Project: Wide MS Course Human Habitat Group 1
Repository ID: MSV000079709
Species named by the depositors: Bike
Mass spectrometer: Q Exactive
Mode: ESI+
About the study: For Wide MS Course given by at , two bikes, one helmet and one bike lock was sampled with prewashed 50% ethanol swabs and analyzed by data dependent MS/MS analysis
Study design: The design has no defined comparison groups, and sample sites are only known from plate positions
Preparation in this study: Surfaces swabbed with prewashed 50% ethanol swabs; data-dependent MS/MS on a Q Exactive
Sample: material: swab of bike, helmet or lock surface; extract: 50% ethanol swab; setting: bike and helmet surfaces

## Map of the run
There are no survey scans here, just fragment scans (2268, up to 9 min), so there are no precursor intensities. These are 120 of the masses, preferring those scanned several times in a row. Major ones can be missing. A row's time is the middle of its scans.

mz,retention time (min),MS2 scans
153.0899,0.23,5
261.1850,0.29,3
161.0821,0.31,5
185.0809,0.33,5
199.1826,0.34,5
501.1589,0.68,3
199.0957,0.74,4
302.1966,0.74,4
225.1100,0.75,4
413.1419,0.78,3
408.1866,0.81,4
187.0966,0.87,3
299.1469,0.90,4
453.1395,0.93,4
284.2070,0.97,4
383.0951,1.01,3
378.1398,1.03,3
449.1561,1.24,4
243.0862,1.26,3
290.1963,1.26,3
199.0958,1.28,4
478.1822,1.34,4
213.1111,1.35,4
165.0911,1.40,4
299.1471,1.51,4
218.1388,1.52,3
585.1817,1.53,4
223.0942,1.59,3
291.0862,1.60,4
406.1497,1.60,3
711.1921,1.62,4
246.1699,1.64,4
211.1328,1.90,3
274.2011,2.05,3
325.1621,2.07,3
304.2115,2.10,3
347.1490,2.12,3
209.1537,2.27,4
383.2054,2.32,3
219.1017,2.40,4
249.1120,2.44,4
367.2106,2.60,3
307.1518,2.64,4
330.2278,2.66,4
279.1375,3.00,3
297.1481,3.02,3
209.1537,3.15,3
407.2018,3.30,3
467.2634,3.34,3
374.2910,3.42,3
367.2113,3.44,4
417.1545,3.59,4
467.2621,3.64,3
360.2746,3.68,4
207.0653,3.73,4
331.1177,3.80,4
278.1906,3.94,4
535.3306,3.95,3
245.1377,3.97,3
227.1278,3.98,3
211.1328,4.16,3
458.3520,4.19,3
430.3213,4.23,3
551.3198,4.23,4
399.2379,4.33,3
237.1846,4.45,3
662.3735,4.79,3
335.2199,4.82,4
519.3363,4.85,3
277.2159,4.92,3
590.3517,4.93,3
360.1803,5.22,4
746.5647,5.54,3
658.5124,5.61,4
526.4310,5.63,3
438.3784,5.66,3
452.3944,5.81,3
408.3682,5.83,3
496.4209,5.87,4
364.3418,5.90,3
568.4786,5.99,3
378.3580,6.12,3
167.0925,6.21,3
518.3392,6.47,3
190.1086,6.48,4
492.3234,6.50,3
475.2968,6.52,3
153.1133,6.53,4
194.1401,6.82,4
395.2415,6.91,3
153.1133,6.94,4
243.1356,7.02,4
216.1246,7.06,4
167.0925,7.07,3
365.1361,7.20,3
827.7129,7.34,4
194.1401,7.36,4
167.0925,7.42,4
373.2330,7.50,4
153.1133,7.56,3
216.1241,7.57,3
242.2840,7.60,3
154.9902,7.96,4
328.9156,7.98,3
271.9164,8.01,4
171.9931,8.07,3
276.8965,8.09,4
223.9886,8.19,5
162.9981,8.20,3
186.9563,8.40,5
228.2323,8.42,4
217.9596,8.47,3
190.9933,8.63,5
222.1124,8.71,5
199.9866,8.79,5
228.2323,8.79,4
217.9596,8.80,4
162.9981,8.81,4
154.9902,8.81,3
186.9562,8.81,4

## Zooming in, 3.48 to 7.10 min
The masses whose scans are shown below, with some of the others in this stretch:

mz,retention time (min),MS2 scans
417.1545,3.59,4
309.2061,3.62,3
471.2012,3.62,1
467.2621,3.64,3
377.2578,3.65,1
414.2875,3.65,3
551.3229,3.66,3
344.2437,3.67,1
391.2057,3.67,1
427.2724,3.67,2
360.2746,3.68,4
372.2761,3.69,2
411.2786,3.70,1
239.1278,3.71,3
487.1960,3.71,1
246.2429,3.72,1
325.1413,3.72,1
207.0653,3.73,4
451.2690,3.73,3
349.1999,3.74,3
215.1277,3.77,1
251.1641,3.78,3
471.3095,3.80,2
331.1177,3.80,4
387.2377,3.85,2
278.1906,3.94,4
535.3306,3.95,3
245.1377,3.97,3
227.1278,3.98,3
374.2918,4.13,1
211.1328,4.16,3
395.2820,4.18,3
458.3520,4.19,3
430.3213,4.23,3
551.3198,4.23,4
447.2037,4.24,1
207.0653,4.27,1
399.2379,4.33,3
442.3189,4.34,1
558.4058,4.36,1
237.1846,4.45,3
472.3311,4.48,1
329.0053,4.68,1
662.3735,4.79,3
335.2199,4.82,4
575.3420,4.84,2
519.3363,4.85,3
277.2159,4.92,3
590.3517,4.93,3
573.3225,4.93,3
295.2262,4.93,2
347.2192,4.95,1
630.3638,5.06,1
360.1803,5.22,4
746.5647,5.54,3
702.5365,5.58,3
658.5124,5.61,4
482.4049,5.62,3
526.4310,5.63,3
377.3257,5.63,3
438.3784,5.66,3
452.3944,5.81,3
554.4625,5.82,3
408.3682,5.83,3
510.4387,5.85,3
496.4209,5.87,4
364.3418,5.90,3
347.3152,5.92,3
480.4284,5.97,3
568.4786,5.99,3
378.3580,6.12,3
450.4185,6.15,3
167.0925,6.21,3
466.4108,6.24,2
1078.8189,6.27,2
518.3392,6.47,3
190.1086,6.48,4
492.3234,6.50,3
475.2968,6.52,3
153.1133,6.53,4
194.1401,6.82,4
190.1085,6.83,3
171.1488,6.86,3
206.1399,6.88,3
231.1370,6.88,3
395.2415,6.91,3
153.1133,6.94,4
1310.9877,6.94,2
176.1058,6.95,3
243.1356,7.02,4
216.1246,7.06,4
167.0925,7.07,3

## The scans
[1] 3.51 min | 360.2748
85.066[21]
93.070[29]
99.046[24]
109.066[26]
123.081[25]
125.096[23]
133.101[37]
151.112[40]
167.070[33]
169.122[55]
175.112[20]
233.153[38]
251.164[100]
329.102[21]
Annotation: Tentative composition C19H38NO5+. The call may need more than this one scan. Estimated probability 0.58.
Fragment ions:
  93.070: C7H9+
  133.101: C10H13+
  151.112: C10H15O+
  167.070: C9H11O3+
  169.122: C10H17O2+
  175.112: C12H15O+

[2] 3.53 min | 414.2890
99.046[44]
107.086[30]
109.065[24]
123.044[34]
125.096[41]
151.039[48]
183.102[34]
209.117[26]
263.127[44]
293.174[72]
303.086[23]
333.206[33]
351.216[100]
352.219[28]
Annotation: Fragments with one fitting formula: 123.044 C7H7O2+, 109.065 C7H9O+, 107.086 C8H11+.

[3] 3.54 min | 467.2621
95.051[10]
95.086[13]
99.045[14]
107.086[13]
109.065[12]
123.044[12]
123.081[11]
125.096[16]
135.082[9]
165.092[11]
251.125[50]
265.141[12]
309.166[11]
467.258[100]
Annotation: Fragments with one fitting formula: 123.044 C7H7O2+, 109.065 C7H9O+, 107.086 C8H11+, 99.045 C5H7O2+, 95.086 C7H11+.

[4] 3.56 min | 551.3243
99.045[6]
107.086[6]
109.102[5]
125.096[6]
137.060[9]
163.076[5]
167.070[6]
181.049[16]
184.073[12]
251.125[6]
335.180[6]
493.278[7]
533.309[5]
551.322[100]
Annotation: Fragments with one fitting formula: 107.086 C8H11+, 99.045 C5H7O2+.

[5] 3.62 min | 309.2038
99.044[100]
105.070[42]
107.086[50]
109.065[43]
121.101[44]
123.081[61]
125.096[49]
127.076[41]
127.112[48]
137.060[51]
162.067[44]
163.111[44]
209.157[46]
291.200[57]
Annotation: Fragments with one fitting formula: 127.112 C8H15O+, 127.076 C7H11O2+, 109.065 C7H9O+, 107.086 C8H11+, 105.070 C8H9+, 99.044 C5H7O2+.

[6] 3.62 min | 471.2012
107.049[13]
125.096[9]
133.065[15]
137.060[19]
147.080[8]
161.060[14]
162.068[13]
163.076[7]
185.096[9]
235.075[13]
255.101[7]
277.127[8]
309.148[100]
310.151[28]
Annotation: Tentative composition C26H31O8+. Estimated probability 0.75.
Fragment ions:
  107.049: C7H7O+
  133.065: C9H9O+
  137.060: C8H9O2+
  147.080: C10H11O+
  161.060: C10H9O2+
  162.068: C10H10O2+•
  163.076: C10H11O2+
  185.096: C13H13O+
  235.075: C16H11O2+
  255.101: C16H15O3+
  309.148: C20H21O3+

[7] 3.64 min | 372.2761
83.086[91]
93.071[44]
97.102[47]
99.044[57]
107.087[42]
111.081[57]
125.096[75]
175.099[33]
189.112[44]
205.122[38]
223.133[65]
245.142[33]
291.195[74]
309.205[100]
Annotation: Formula candidates: C20H38NO5+ 0.13. Fragments with one fitting formula: 111.081 C7H11O+, 99.044 C5H7O2+, 97.102 C7H13+, 83.086 C6H11+.

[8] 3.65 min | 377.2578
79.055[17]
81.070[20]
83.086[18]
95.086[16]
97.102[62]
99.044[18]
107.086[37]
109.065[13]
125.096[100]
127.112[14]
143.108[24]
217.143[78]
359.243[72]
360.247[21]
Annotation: Fragments with one fitting formula: 127.112 C8H15O+, 109.065 C7H9O+, 107.086 C8H11+, 99.044 C5H7O2+, 97.102 C7H13+, 95.086 C7H11+, 83.086 C6H11+, 81.070 C6H9+, 79.055 C6H7+.

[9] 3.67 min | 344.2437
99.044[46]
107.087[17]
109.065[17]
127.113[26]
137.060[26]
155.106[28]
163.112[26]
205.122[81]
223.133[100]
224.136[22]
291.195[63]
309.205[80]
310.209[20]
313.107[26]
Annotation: C18H34NO5+; most likely C18H30O5 as [M+NH4]+. No structure assigned. Estimated probability 0.90.
Fragment ions:
  99.044: C5H7O2+
  109.065: C7H9O+
  137.060: C8H9O2+
  155.106: C9H15O2+
  163.112: C11H15O+
  291.195: C18H27O3+ (2 H2O + NH3 lost)
  309.205: C18H29O4+ (H2O + NH3 lost)

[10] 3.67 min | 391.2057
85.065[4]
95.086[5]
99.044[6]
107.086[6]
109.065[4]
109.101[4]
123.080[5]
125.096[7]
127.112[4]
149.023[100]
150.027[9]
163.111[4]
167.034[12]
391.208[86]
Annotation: Fragments with one fitting formula: 107.086 C8H11+, 99.044 C5H7O2+, 95.086 C7H11+.

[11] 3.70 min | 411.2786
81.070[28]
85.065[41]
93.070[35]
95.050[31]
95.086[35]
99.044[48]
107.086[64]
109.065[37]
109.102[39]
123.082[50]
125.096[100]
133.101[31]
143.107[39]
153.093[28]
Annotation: Fragments with one fitting formula: 143.107 C8H15O2+, 133.101 C10H13+, 109.102 C8H13+, 109.065 C7H9O+, 107.086 C8H11+, 99.044 C5H7O2+, 95.086 C7H11+, 95.050 C6H7O+, 93.070 C7H9+, 85.065 C5H9O+, 81.070 C6H9+.

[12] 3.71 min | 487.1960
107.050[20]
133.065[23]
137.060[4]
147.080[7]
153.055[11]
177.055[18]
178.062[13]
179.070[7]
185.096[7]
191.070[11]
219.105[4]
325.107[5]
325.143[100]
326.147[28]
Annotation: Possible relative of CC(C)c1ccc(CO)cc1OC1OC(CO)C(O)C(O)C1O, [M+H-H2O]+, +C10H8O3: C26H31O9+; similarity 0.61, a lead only. Precursor loses C6H10O5 to 325.143. Fragments with one fitting formula: 153.055 C8H9O3+, 107.050 C7H7O+.

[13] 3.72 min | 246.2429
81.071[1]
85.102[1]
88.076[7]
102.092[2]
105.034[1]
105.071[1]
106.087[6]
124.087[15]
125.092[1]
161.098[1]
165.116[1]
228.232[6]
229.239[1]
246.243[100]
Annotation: Ion formula C14H32NO2+; adduct and structure open. Estimated probability 0.97.
Fragment ions:
  228.232: C14H30NO+ (H2O lost)
  246.243: C14H32NO2+ precursor

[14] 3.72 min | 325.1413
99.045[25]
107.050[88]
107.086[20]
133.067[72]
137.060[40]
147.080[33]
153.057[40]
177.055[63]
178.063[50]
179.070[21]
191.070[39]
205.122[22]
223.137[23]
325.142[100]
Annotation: Fragments with one fitting formula: 107.086 C8H11+, 107.050 C7H7O+, 99.045 C5H7O2+.

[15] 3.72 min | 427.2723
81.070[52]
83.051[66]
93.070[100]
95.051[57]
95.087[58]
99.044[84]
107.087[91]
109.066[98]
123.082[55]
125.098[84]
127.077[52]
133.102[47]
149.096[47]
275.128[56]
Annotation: Fragments with one fitting formula: 133.102 C10H13+, 99.044 C5H7O2+, 93.070 C7H9+, 81.070 C6H9+.

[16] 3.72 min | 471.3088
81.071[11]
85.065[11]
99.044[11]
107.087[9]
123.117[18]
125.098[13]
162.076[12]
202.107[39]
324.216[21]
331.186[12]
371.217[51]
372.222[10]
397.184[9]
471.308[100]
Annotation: Tentative composition C24H43N2O7+. A better scan would help confirm this. Estimated probability 0.71.
Fragment ions:
  81.071: C6H9+
  85.065: C5H9O+
  99.044: C5H7O2+
  123.117: C9H15+
  162.076: C6H12NO4+
  202.107: C9H16NO4+
  324.216: C18H30NO4+
  331.186: C15H27N2O6+
  371.217: C18H31N2O6+
  471.308: C24H43N2O7+ precursor

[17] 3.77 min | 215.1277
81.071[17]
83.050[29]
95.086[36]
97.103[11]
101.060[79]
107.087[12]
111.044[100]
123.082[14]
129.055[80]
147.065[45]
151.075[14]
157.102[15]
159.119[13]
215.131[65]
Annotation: Formula candidates: C11H19O4+ 0.94. Top candidate: [M+H]+ of C11H18O4. Under C11H19O4+: assigned ions: 151.075 C9H11O2+, 147.065 C6H11O4+, 129.055 C6H9O3+, 111.044 C6H7O2+, 101.060 C5H9O2+, 95.086 C7H11+, 83.050 C5H7O+, 81.071 C6H9+. Precursor loses C5H8 to 147.065.

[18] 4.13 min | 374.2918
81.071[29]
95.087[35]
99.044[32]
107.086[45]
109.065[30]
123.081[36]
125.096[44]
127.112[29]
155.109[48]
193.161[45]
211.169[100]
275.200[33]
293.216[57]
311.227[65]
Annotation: Tentative composition C20H40NO5+. This ion alone may not settle the call.

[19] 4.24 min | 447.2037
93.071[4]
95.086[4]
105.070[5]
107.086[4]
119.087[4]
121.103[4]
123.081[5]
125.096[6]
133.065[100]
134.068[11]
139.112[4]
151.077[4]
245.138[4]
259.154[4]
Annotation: Fragments with one fitting formula: 105.070 C8H9+.

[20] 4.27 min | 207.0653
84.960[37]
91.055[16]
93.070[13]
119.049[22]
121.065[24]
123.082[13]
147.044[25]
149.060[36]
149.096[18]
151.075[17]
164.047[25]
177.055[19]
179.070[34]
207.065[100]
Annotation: Tentative composition C11H11O4+. Estimated probability 0.81.
Fragment ions:
  91.055: C7H7+
  93.070: C7H9+
  119.049: C8H7O+ (C3H4O3 lost)
  121.065: C8H9O+ (C3H2O3 lost)
  147.044: C9H7O2+ (C2H4O2 lost)
  149.060: C9H9O2+ (C2H2O2 lost)
  151.075: C9H11O2+ (C2O2 lost)
  164.047: C9H8O3+•
  177.055: C10H9O3+ (CH2O lost)
  179.070: C10H11O3+ (CO lost)
  207.065: C11H11O4+ precursor

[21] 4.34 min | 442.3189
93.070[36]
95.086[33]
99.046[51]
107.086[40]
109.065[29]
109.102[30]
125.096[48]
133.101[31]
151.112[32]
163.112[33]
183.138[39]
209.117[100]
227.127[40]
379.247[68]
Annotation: Fragments with one fitting formula: 163.112 C11H15O+, 133.101 C10H13+, 109.102 C8H13+, 109.065 C7H9O+, 107.086 C8H11+, 95.086 C7H11+, 93.070 C7H9+.

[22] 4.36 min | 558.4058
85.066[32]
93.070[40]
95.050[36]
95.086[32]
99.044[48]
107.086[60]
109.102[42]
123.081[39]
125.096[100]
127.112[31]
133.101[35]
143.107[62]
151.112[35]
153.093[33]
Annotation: Fragments with one fitting formula: 151.112 C10H15O+, 133.101 C10H13+, 127.112 C8H15O+, 109.102 C8H13+, 107.086 C8H11+, 99.044 C5H7O2+, 95.086 C7H11+, 95.050 C6H7O+, 93.070 C7H9+.

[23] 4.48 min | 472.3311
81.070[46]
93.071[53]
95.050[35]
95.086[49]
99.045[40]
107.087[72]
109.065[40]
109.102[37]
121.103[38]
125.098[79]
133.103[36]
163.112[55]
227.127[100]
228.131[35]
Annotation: Fragments with one fitting formula: 109.102 C8H13+, 109.065 C7H9O+, 99.045 C5H7O2+, 95.086 C7H11+, 95.050 C6H7O+, 81.070 C6H9+.

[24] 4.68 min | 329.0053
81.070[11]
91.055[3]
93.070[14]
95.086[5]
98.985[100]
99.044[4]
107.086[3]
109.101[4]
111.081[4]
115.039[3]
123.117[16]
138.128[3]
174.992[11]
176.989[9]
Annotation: Fragments with one fitting formula: 123.117 C9H15+, 95.086 C7H11+, 93.070 C7H9+, 81.070 C6H9+.

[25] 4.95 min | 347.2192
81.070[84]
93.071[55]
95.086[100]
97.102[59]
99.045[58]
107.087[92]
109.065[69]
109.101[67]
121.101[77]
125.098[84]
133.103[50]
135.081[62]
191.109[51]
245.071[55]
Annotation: Fragments with one fitting formula: 109.101 C8H13+, 109.065 C7H9O+, 99.045 C5H7O2+, 97.102 C7H13+, 95.086 C7H11+, 81.070 C6H9+.

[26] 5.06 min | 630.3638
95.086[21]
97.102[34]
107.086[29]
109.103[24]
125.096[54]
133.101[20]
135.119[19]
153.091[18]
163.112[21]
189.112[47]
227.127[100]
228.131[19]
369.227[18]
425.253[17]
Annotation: Fragments with one fitting formula: 133.101 C10H13+, 107.086 C8H11+, 97.102 C7H13+, 95.086 C7H11+.

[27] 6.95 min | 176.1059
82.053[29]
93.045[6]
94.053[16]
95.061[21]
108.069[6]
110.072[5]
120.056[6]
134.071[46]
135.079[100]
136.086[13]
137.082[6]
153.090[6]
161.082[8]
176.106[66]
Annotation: Tentative composition C11H14NO+. The call may need more than this one scan.

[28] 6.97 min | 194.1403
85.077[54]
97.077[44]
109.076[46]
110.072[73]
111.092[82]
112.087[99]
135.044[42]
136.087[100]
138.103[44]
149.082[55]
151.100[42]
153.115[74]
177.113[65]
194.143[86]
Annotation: Formula candidates: C9H16N5+ 0.83. Top candidate: [M+H]+ of C9H15N5. Under C9H16N5+: peaks explained: 149.082 C7H9N4+, 138.103 C7H12N3+, 136.087 C7H10N3+, 112.087 C5H10N3+, 111.092 C6H11N2+, 110.072 C5H8N3+, 109.076 C6H9N2+, 97.077 C5H9N2+, 85.077 C4H9N2+. Precursor loses NH3 to 177.113, C2H7N to 149.082.

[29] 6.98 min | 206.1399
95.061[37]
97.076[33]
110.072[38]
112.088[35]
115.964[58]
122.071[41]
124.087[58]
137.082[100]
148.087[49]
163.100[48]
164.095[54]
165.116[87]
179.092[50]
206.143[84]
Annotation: Fragments with one fitting formula: 148.087 C8H10N3+, 124.087 C6H10N3+, 122.071 C6H8N3+, 97.076 C5H9N2+, 95.061 C5H7N2+.

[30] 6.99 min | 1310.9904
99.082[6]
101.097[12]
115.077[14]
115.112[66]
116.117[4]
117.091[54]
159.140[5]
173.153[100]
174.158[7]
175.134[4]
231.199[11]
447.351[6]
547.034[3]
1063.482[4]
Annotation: Fragments with one fitting formula: 117.091 C6H13O2+, 115.112 C7H15O+.

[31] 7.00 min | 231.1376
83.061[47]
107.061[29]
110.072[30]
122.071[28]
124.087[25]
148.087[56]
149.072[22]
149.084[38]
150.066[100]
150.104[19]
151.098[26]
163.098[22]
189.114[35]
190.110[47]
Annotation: Fragments with one fitting formula: 124.087 C6H10N3+, 83.061 C4H7N2+.

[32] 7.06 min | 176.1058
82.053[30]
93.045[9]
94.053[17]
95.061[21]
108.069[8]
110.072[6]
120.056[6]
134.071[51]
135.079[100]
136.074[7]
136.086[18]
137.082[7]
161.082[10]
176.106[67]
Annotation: Fragments with one fitting formula: 136.086 C7H10N3+, 134.071 C7H8N3+, 120.056 C6H6N3+.

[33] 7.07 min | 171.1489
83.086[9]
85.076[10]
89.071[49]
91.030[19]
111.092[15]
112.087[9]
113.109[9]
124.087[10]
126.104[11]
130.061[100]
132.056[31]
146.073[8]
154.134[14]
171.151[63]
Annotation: Fragments with one fitting formula: 111.092 C6H11N2+, 89.071 C3H9N2O+, 85.076 C4H9N2+, 83.086 C6H11+.

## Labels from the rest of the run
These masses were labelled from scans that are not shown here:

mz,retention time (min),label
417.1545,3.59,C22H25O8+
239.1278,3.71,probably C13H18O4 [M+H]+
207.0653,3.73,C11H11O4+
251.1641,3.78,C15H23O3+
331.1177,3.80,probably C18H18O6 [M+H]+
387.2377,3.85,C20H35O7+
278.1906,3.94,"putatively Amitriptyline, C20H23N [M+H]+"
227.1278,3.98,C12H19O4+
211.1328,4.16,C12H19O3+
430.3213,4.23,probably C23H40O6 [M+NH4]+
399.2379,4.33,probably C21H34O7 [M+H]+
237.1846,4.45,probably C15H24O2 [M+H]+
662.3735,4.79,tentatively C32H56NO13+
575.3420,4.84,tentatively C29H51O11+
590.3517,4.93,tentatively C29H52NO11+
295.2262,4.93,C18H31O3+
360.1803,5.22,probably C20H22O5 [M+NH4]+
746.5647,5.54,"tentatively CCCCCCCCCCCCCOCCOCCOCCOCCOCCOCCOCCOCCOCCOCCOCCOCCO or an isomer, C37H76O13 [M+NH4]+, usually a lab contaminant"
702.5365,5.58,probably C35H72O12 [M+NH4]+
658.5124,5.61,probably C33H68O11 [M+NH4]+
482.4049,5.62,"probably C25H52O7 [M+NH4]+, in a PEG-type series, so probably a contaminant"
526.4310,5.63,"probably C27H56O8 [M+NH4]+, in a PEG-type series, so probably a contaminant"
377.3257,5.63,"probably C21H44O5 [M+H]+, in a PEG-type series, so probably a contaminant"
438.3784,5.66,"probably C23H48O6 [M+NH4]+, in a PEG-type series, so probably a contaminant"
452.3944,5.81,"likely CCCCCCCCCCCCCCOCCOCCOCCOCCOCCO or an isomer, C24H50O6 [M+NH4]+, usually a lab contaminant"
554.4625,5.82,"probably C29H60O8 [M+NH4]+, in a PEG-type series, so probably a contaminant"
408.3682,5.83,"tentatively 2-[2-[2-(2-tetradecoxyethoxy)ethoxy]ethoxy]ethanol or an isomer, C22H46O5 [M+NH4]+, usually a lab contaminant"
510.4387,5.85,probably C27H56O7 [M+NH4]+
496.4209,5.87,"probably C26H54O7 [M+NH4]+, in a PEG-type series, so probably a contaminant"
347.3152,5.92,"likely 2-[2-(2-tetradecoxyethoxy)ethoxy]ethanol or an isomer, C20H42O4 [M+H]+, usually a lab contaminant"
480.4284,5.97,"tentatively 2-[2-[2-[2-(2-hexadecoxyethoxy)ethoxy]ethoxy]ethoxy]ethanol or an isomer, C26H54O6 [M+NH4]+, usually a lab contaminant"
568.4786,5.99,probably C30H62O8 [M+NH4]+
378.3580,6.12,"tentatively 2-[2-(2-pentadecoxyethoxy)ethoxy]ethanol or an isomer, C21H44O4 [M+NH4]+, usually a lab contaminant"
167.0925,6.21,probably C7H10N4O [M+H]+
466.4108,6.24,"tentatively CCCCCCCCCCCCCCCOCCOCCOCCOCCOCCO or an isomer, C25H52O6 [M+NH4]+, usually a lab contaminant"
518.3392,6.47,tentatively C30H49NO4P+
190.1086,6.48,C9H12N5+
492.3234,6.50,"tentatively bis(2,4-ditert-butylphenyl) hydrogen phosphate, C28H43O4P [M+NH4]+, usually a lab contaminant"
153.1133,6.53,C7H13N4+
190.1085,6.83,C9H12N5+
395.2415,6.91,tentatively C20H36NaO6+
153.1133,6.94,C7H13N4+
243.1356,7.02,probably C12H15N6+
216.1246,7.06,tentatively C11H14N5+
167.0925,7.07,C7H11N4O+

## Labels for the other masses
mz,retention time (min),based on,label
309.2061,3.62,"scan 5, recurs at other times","not assigned (perhaps background, or a peak's tail)"
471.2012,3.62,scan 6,tentatively C26H31O8+
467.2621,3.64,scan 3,not assigned
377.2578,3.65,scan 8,not assigned
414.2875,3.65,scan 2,not assigned
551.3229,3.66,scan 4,not assigned
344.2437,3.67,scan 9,probably C18H30O5 [M+NH4]+
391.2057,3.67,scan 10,not assigned
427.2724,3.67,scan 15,not assigned
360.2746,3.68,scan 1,tentatively C19H38NO5+
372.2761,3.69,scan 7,not assigned
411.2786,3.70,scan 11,not assigned
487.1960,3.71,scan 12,not assigned
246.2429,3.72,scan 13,C14H32NO2+
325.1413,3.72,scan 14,not assigned
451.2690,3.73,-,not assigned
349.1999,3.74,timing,probably [M+Na]+ of the molecule that gives 344.2437 (C18H30O5)
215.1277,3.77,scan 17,not assigned
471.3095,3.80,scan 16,tentatively C24H43N2O7+
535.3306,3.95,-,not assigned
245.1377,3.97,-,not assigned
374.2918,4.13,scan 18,tentatively C20H40NO5+
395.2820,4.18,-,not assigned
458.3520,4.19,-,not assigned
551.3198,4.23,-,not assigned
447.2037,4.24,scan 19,not assigned
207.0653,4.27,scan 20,tentatively C11H11O4+
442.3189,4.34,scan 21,not assigned
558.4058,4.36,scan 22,not assigned
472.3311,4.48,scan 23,not assigned
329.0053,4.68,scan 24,not assigned
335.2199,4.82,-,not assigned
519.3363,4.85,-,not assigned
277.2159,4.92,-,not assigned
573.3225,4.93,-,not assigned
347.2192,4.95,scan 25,not assigned
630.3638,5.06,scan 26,not assigned
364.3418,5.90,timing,"probably [M+NH4]+ of the molecule that gives 347.3152 (likely 2-[2-(2-tetradecoxyethoxy)ethoxy]ethanol or an isomer), usually a lab contaminant"
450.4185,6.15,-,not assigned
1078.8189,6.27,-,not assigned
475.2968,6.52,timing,"probably [M+H]+ of the molecule that gives 492.3234 (C28H43O4P), usually a lab contaminant"
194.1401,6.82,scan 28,not assigned
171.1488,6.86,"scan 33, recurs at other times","not assigned (perhaps background, or a peak's tail)"
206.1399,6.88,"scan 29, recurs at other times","not assigned (perhaps background, or a peak's tail)"
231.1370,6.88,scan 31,not assigned
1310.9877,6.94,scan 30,not assigned
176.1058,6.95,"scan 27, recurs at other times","tentatively C11H14NO+ (perhaps background, or a peak's tail)"

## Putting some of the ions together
- At 3.67 min, 2 masses probably come from one molecule, C18H30O5: 344.2437 [M+NH4]+ and 349.1999 [M+Na]+.
- At 5.92 min, 2 masses probably come from one molecule, likely 2-[2-(2-tetradecoxyethoxy)ethoxy]ethanol or an isomer (C20H42O4), usually a lab contaminant: 347.3152 [M+H]+ and 364.3418 [M+NH4]+.
- At 6.50 min, 2 masses probably come from one molecule, tentatively bis(2,4-ditert-butylphenyl) hydrogen phosphate (C28H43O4P), usually a lab contaminant: 492.3234 [M+NH4]+ and 475.2968 [M+H]+.